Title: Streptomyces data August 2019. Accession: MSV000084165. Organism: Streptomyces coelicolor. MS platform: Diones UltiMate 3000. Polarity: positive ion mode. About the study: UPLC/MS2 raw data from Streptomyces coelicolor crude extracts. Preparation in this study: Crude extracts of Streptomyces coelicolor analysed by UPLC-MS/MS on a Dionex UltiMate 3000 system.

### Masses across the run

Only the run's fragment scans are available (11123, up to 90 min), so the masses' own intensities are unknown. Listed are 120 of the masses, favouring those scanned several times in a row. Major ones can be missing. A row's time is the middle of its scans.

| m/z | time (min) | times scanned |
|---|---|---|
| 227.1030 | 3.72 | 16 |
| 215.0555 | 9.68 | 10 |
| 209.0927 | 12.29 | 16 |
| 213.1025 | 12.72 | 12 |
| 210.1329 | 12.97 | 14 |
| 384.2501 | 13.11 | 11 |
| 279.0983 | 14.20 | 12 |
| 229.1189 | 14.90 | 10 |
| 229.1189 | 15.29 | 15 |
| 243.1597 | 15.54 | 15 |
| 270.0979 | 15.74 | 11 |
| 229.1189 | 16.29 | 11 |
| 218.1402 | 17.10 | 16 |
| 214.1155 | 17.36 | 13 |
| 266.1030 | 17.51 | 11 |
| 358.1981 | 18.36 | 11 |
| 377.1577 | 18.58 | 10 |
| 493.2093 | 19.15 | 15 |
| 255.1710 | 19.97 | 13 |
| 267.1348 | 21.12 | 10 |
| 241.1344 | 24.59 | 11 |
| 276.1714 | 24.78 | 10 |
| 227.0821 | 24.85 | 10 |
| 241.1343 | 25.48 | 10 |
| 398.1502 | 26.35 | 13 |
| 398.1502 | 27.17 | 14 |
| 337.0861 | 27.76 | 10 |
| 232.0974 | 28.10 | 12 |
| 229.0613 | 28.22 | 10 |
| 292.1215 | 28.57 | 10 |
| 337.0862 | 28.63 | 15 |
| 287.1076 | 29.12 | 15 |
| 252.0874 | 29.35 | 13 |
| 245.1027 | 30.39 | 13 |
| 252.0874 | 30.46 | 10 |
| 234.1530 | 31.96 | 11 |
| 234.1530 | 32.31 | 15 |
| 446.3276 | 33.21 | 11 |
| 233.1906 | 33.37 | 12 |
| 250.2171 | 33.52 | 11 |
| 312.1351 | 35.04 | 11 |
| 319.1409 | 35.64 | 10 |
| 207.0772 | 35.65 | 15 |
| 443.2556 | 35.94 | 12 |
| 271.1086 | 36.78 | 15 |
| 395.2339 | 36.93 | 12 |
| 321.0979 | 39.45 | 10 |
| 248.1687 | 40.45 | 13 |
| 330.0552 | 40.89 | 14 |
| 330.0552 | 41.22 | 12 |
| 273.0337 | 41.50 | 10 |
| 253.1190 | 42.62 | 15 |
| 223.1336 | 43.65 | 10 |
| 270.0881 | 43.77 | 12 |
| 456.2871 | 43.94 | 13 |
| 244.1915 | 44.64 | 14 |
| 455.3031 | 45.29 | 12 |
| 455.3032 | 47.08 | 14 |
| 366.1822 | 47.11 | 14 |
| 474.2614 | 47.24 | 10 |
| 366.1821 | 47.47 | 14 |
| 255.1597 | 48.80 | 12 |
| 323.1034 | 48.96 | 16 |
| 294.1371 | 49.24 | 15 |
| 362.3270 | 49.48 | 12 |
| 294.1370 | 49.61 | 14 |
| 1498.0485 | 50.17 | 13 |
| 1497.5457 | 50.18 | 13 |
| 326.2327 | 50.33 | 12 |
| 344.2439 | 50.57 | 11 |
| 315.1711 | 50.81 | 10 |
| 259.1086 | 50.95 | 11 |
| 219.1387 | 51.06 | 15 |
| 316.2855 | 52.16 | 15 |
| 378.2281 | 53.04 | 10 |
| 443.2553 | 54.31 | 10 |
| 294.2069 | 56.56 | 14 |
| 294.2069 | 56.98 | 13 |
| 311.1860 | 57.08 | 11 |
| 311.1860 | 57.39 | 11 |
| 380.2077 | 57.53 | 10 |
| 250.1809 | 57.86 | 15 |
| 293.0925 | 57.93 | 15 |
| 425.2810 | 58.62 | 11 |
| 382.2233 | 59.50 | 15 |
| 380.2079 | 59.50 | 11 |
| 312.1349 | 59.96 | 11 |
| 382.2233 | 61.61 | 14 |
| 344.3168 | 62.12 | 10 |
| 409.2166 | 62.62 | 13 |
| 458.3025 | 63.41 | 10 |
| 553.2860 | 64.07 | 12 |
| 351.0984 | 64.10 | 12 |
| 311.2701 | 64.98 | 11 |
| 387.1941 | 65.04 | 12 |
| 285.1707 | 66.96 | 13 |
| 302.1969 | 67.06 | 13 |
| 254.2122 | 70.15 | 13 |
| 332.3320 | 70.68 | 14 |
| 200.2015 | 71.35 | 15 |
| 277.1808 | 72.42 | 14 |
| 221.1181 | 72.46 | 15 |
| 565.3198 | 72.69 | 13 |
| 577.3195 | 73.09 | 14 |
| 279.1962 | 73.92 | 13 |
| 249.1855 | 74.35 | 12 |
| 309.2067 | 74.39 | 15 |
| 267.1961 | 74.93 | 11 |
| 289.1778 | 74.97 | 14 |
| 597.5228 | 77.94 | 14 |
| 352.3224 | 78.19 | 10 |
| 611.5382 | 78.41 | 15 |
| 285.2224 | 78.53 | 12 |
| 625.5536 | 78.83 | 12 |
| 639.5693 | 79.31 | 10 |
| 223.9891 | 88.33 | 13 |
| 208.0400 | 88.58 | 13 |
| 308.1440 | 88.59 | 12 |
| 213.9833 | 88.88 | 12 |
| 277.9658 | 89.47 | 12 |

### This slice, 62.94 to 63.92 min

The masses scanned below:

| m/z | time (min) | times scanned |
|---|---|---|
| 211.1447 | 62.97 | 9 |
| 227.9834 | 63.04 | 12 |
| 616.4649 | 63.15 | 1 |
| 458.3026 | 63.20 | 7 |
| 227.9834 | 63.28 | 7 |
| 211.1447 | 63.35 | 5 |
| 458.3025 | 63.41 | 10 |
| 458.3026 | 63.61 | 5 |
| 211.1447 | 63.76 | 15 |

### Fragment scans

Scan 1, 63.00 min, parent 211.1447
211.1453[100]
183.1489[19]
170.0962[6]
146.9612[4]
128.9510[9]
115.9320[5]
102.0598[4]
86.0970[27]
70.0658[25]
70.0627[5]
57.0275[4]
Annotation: Ion C11H19N2O2+, likely [M+H]+ of C11H18N2O2; structure open. Likely class: Carboxylic acids and derivatives.
Candidates for C11H18N2O2 [M+H]+, with the chance of each: Cyclo(proline-leucine), CC(C)CC1NC(=O)C2CCCN2C1=O: 0.46; none of these: 0.54
Peaks: 70.0658: C4H8N+ loss of C7H11NO2; 86.0970: C5H12N+ loss of C6H7NO2; 183.1489: C10H19N2O+ loss of CO; 211.1453: C11H19N2O2+ (precursor)

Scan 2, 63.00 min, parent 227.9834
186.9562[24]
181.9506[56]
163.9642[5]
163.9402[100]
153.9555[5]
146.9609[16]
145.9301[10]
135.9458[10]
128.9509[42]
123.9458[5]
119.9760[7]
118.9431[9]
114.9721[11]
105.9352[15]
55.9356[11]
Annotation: Reads as inorganic or metal-containing ion.

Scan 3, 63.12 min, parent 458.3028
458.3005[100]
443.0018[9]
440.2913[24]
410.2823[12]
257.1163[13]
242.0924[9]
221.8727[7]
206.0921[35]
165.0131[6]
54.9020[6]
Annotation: The ion is C26H40N3O4+.
Peaks: 206.0921: C10H12N3O2+; 242.0924: C13H12N3O2+; 257.1163: C14H15N3O2+•; 440.2913: C26H38N3O3+ loss of H2O; 458.3005: C26H40N3O4+ (precursor)

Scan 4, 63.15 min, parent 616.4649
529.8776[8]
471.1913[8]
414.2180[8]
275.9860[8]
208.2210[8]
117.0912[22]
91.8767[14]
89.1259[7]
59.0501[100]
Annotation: [M+NH4]+ of C30H62O11, probably PPG (10), CC(O)COC(C)COC(C)COC(C)COC(C)COC(C)COC(C)COC(C)COC(C)COC(C)CO. Likely class: Organooxygen compounds. This scan alone may not settle the call.
Candidates for C30H62O11 [M+NH4]+, with the chance of each: PPG (10), CC(O)COC(C)COC(C)COC(C)COC(C)COC(C)COC(C)COC(C)COC(C)COC(C)CO: 0.75; CC(O)COC(C)COC(C)COC(C)COC(C)COCC(C)OCC(C)OCC(C)OCC(C)OCC(C)O: 0.05; none of these: 0.20
Peaks: 59.0501: C3H7O+; 117.0912: C6H13O2+

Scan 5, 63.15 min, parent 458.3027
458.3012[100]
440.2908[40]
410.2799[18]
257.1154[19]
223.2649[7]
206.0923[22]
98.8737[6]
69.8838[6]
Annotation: The ion is C26H40N3O4+.
Peaks: 206.0923: C10H12N3O2+; 257.1154: C14H15N3O2+•; 410.2799: C25H36N3O2+ loss of CH4O2; 440.2908: C26H38N3O3+ loss of H2O; 458.3012: C26H40N3O4+ (precursor)

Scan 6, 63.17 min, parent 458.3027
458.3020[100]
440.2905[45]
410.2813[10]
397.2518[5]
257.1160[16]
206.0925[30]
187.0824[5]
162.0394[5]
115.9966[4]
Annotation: The ion is C26H40N3O4+.
Peaks: 206.0925: C10H12N3O2+; 257.1160: C14H15N3O2+•; 410.2813: C25H36N3O2+ loss of CH4O2; 440.2905: C26H38N3O3+ loss of H2O; 458.3020: C26H40N3O4+ (precursor)

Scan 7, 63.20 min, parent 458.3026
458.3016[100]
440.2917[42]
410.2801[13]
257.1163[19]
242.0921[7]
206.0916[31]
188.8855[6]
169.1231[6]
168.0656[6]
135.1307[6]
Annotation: The ion is C26H40N3O4+.
Peaks: 168.0656: C8H10NO3+; 169.1231: C10H17O2+; 206.0916: C10H12N3O2+; 242.0921: C13H12N3O2+; 257.1163: C14H15N3O2+•; 410.2801: C25H36N3O2+ loss of CH4O2; 440.2917: C26H38N3O3+ loss of H2O; 458.3016: C26H40N3O4+ (precursor)

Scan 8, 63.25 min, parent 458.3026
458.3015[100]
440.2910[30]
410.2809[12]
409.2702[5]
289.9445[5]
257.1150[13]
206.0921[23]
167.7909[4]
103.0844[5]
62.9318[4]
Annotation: The ion is C26H40N3O4+.
Peaks: 206.0921: C10H12N3O2+; 410.2809: C25H36N3O2+ loss of CH4O2; 440.2910: C26H38N3O3+ loss of H2O; 458.3015: C26H40N3O4+ (precursor)

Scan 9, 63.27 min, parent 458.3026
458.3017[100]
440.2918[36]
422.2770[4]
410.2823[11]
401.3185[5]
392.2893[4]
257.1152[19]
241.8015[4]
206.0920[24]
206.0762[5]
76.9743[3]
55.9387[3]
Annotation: The ion is C26H40N3O4+.
Peaks: 206.0920: C10H12N3O2+; 257.1152: C14H15N3O2+•; 440.2918: C26H38N3O3+ loss of H2O; 458.3017: C26H40N3O4+ (precursor)

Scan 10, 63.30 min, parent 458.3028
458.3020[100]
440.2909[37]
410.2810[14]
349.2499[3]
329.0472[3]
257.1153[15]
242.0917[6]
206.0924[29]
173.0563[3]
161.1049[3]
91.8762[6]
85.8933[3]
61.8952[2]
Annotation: The ion is C26H40N3O4+.
Peaks: 173.0563: C6H9N2O4+; 206.0924: C10H12N3O2+; 257.1153: C14H15N3O2+•; 349.2499: C20H33N2O3+ loss of C6H7NO; 410.2810: C25H36N3O2+ loss of CH4O2; 440.2909: C26H38N3O3+ loss of H2O; 458.3020: C26H40N3O4+ (precursor)

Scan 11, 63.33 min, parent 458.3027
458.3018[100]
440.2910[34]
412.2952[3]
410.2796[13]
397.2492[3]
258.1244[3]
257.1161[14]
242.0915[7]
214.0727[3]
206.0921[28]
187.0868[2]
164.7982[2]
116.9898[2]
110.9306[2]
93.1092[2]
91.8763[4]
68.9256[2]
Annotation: The ion is C26H40N3O4+.
Peaks: 187.0868: C11H11N2O+; 206.0921: C10H12N3O2+; 257.1161: C14H15N3O2+•; 258.1244: C14H16N3O2+; 397.2492: C24H33N2O3+ loss of C2H7NO; 410.2796: C25H36N3O2+ loss of CH4O2; 412.2952: C25H38N3O2+ loss of CH2O2; 440.2910: C26H38N3O3+ loss of H2O; 458.3018: C26H40N3O4+ (precursor)

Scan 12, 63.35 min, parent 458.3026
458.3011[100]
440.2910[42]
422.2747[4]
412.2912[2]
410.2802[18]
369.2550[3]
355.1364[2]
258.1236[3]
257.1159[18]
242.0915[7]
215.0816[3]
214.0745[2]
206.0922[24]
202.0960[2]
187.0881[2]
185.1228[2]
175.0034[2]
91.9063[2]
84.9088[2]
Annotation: The ion is C26H40N3O4+.
Peaks: 206.0922: C10H12N3O2+; 215.0816: C12H11N2O2+; 257.1159: C14H15N3O2+•; 258.1236: C14H16N3O2+; 369.2550: C23H33N2O2+ loss of C3H7NO2; 410.2802: C25H36N3O2+ loss of CH4O2; 440.2910: C26H38N3O3+ loss of H2O; 458.3011: C26H40N3O4+ (precursor)

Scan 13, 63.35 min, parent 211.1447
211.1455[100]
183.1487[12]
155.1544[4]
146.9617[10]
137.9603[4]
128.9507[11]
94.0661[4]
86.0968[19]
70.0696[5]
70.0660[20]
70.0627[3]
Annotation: Ion C11H19N2O2+, likely [M+H]+ of C11H18N2O2; structure open. Likely class: Carboxylic acids and derivatives.
Candidates for C11H18N2O2 [M+H]+, with the chance of each: Cyclo(proline-leucine), CC(C)CC1NC(=O)C2CCCN2C1=O: 0.35; none of these: 0.65
Peaks: 70.0660: C4H8N+ loss of C7H11NO2; 86.0968: C5H12N+ loss of C6H7NO2; 94.0661: C6H8N+ loss of C5H11NO2; 155.1544: C9H19N2+ loss of C2O2; 183.1487: C10H19N2O+ loss of CO; 211.1455: C11H19N2O2+ (precursor)

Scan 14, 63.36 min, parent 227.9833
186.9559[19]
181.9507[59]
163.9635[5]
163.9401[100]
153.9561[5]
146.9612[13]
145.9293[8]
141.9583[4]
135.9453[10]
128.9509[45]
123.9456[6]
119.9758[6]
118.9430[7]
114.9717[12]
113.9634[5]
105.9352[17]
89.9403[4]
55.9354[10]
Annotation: Reads as inorganic or metal-containing ion.

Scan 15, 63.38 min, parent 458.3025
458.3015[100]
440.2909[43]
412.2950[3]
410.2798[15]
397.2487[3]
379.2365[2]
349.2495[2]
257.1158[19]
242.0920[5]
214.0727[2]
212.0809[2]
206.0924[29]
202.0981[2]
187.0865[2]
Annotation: The ion is C26H40N3O4+.
Peaks: 187.0865: C11H11N2O+; 202.0981: C11H12N3O+; 206.0924: C10H12N3O2+; 242.0920: C13H12N3O2+; 257.1158: C14H15N3O2+•; 349.2495: C20H33N2O3+ loss of C6H7NO; 397.2487: C24H33N2O3+ loss of C2H7NO; 410.2798: C25H36N3O2+ loss of CH4O2; 440.2909: C26H38N3O3+ loss of H2O; 458.3015: C26H40N3O4+ (precursor)

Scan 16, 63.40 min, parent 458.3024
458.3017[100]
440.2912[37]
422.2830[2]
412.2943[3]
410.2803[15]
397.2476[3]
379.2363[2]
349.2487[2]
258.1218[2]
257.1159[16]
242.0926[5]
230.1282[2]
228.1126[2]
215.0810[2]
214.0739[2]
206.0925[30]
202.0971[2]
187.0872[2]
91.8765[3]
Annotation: The ion is C26H40N3O4+.
Peaks: 187.0872: C11H11N2O+; 202.0971: C11H12N3O+; 206.0925: C10H12N3O2+; 215.0810: C12H11N2O2+; 228.1126: C13H14N3O+; 230.1282: C13H16N3O+; 242.0926: C13H12N3O2+; 257.1159: C14H15N3O2+•; 349.2487: C20H33N2O3+ loss of C6H7NO; 410.2803: C25H36N3O2+ loss of CH4O2; 440.2912: C26H38N3O3+ loss of H2O; 458.3017: C26H40N3O4+ (precursor)

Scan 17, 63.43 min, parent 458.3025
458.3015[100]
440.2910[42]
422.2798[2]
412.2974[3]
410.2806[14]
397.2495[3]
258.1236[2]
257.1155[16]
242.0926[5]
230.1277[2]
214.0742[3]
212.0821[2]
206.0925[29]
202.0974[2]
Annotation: The ion is C26H40N3O4+.
Peaks: 202.0974: C11H12N3O+; 206.0925: C10H12N3O2+; 212.0821: C12H10N3O+; 242.0926: C13H12N3O2+; 257.1155: C14H15N3O2+•; 258.1236: C14H16N3O2+; 397.2495: C24H33N2O3+ loss of C2H7NO; 410.2806: C25H36N3O2+ loss of CH4O2; 412.2974: C25H38N3O2+ loss of CH2O2; 422.2798: C26H36N3O2+ loss of 2 H2O; 440.2910: C26H38N3O3+ loss of H2O; 458.3015: C26H40N3O4+ (precursor)

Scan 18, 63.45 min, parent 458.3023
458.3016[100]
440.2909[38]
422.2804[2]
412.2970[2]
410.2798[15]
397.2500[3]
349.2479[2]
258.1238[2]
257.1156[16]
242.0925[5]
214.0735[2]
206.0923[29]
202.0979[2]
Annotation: The ion is C26H40N3O4+.
Peaks: 202.0979: C11H12N3O+; 206.0923: C10H12N3O2+; 242.0925: C13H12N3O2+; 257.1156: C14H15N3O2+•; 258.1238: C14H16N3O2+; 397.2500: C24H33N2O3+ loss of C2H7NO; 410.2798: C25H36N3O2+ loss of CH4O2; 412.2970: C25H38N3O2+ loss of CH2O2; 422.2804: C26H36N3O2+ loss of 2 H2O; 440.2909: C26H38N3O3+ loss of H2O; 458.3016: C26H40N3O4+ (precursor)

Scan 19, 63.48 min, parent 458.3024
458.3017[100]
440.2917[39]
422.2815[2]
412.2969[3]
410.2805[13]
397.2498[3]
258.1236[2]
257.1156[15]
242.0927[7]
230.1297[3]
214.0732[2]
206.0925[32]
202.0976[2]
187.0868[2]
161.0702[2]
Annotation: The ion is C26H40N3O4+.
Peaks: 161.0702: C9H9N2O+; 187.0868: C11H11N2O+; 202.0976: C11H12N3O+; 206.0925: C10H12N3O2+; 230.1297: C13H16N3O+; 242.0927: C13H12N3O2+; 257.1156: C14H15N3O2+•; 258.1236: C14H16N3O2+; 397.2498: C24H33N2O3+ loss of C2H7NO; 410.2805: C25H36N3O2+ loss of CH4O2; 412.2969: C25H38N3O2+ loss of CH2O2; 422.2815: C26H36N3O2+ loss of 2 H2O; 440.2917: C26H38N3O3+ loss of H2O; 458.3017: C26H40N3O4+ (precursor)

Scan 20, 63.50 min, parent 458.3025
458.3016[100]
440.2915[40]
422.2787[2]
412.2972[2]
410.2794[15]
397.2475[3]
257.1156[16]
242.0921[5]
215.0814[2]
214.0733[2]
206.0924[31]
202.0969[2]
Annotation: The ion is C26H40N3O4+.
Peaks: 202.0969: C11H12N3O+; 206.0924: C10H12N3O2+; 215.0814: C12H11N2O2+; 242.0921: C13H12N3O2+; 257.1156: C14H15N3O2+•; 410.2794: C25H36N3O2+ loss of CH4O2; 412.2972: C25H38N3O2+ loss of CH2O2; 440.2915: C26H38N3O3+ loss of H2O; 458.3016: C26H40N3O4+ (precursor)

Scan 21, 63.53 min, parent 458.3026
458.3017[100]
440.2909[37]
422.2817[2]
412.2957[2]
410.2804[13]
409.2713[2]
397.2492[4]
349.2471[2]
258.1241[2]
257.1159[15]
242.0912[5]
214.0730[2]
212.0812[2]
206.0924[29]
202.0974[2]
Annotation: The ion is C26H40N3O4+.
Peaks: 202.0974: C11H12N3O+; 206.0924: C10H12N3O2+; 212.0812: C12H10N3O+; 257.1159: C14H15N3O2+•; 258.1241: C14H16N3O2+; 397.2492: C24H33N2O3+ loss of C2H7NO; 410.2804: C25H36N3O2+ loss of CH4O2; 412.2957: C25H38N3O2+ loss of CH2O2; 422.2817: C26H36N3O2+ loss of 2 H2O; 440.2909: C26H38N3O3+ loss of H2O; 458.3017: C26H40N3O4+ (precursor)

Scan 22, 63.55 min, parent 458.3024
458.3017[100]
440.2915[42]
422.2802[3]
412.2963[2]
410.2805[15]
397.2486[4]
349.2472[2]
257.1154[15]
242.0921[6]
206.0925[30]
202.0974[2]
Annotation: The ion is C26H40N3O4+.
Peaks: 202.0974: C11H12N3O+; 206.0925: C10H12N3O2+; 242.0921: C13H12N3O2+; 257.1154: C14H15N3O2+•; 397.2486: C24H33N2O3+ loss of C2H7NO; 410.2805: C25H36N3O2+ loss of CH4O2; 412.2963: C25H38N3O2+ loss of CH2O2; 422.2802: C26H36N3O2+ loss of 2 H2O; 440.2915: C26H38N3O3+ loss of H2O; 458.3017: C26H40N3O4+ (precursor)

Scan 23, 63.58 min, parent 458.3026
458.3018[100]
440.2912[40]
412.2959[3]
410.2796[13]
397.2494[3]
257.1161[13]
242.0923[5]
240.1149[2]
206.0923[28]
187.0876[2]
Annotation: The ion is C26H40N3O4+.
Peaks: 187.0876: C11H11N2O+; 206.0923: C10H12N3O2+; 242.0923: C13H12N3O2+; 257.1161: C14H15N3O2+•; 397.2494: C24H33N2O3+ loss of C2H7NO; 410.2796: C25H36N3O2+ loss of CH4O2; 412.2959: C25H38N3O2+ loss of CH2O2; 440.2912: C26H38N3O3+ loss of H2O; 458.3018: C26H40N3O4+ (precursor)

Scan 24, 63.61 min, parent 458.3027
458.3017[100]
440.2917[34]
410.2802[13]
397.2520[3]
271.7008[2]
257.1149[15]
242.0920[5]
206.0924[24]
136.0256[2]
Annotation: The ion is C26H40N3O4+.
Peaks: 206.0924: C10H12N3O2+; 242.0920: C13H12N3O2+; 410.2802: C25H36N3O2+ loss of CH4O2; 440.2917: C26H38N3O3+ loss of H2O; 458.3017: C26H40N3O4+ (precursor)

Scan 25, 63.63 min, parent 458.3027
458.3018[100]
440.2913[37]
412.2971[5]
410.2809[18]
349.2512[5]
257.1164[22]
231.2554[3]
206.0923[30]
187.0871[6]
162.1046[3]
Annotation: The ion is C26H40N3O4+.
Peaks: 187.0871: C11H11N2O+; 206.0923: C10H12N3O2+; 257.1164: C14H15N3O2+•; 349.2512: C23H31N3+•; 410.2809: C25H36N3O2+ loss of CH4O2; 412.2971: C25H38N3O2+ loss of CH2O2; 440.2913: C26H38N3O3+ loss of H2O; 458.3018: C26H40N3O4+ (precursor)

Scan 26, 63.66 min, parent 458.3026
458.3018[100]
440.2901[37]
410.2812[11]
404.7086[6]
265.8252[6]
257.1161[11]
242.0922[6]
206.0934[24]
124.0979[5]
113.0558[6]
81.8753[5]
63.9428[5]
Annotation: The ion is C26H40N3O4+.
Peaks: 206.0934: C10H12N3O2+; 242.0922: C13H12N3O2+; 257.1161: C14H15N3O2+•; 410.2812: C25H36N3O2+ loss of CH4O2; 440.2901: C26H38N3O3+ loss of H2O; 458.3018: C26H40N3O4+ (precursor)

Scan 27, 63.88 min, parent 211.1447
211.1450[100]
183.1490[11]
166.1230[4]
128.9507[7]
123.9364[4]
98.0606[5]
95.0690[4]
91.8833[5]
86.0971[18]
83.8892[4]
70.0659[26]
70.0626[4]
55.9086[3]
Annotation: The ion is C11H19N2O2+. Likely class: Carboxylic acids and derivatives.
Candidates for C11H18N2O2 [M+H]+, with the chance of each: Cyclo(proline-leucine), CC(C)CC1NC(=O)C2CCCN2C1=O: 0.07; CCCCC1NC(=O)C2CCCN2C1=O: 0.04; none of these: 0.89
Peaks: 70.0659: C4H8N+ loss of C7H11NO2; 86.0971: C5H12N+ loss of C6H7NO2; 98.0606: C5H8NO+ loss of C6H11NO; 166.1230: C10H16NO+ loss of CH3NO; 183.1490: C10H19N2O+ loss of CO; 211.1450: C11H19N2O2+ (precursor)

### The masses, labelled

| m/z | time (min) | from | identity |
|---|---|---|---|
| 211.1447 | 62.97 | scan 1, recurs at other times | probably C11H18N2O2 [M+H]+ (perhaps background, or a peak's tail) |
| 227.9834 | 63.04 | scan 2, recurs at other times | probably an inorganic or metal-containing ion (perhaps background, or a peak's tail) |
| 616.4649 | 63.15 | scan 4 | likely PPG (10), C30H62O11 [M+NH4]+, usually a lab contaminant |
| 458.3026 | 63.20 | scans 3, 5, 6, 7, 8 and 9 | C26H40N3O4+ |
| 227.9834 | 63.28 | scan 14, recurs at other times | probably an inorganic or metal-containing ion (perhaps background, or a peak's tail) |
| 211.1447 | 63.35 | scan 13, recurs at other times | probably C11H18N2O2 [M+H]+ (perhaps background, or a peak's tail) |
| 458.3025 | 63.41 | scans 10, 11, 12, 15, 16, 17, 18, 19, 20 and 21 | C26H40N3O4+ |
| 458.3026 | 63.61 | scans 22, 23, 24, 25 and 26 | C26H40N3O4+ |
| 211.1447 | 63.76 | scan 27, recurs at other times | C11H19N2O2+ (perhaps background, or a peak's tail) |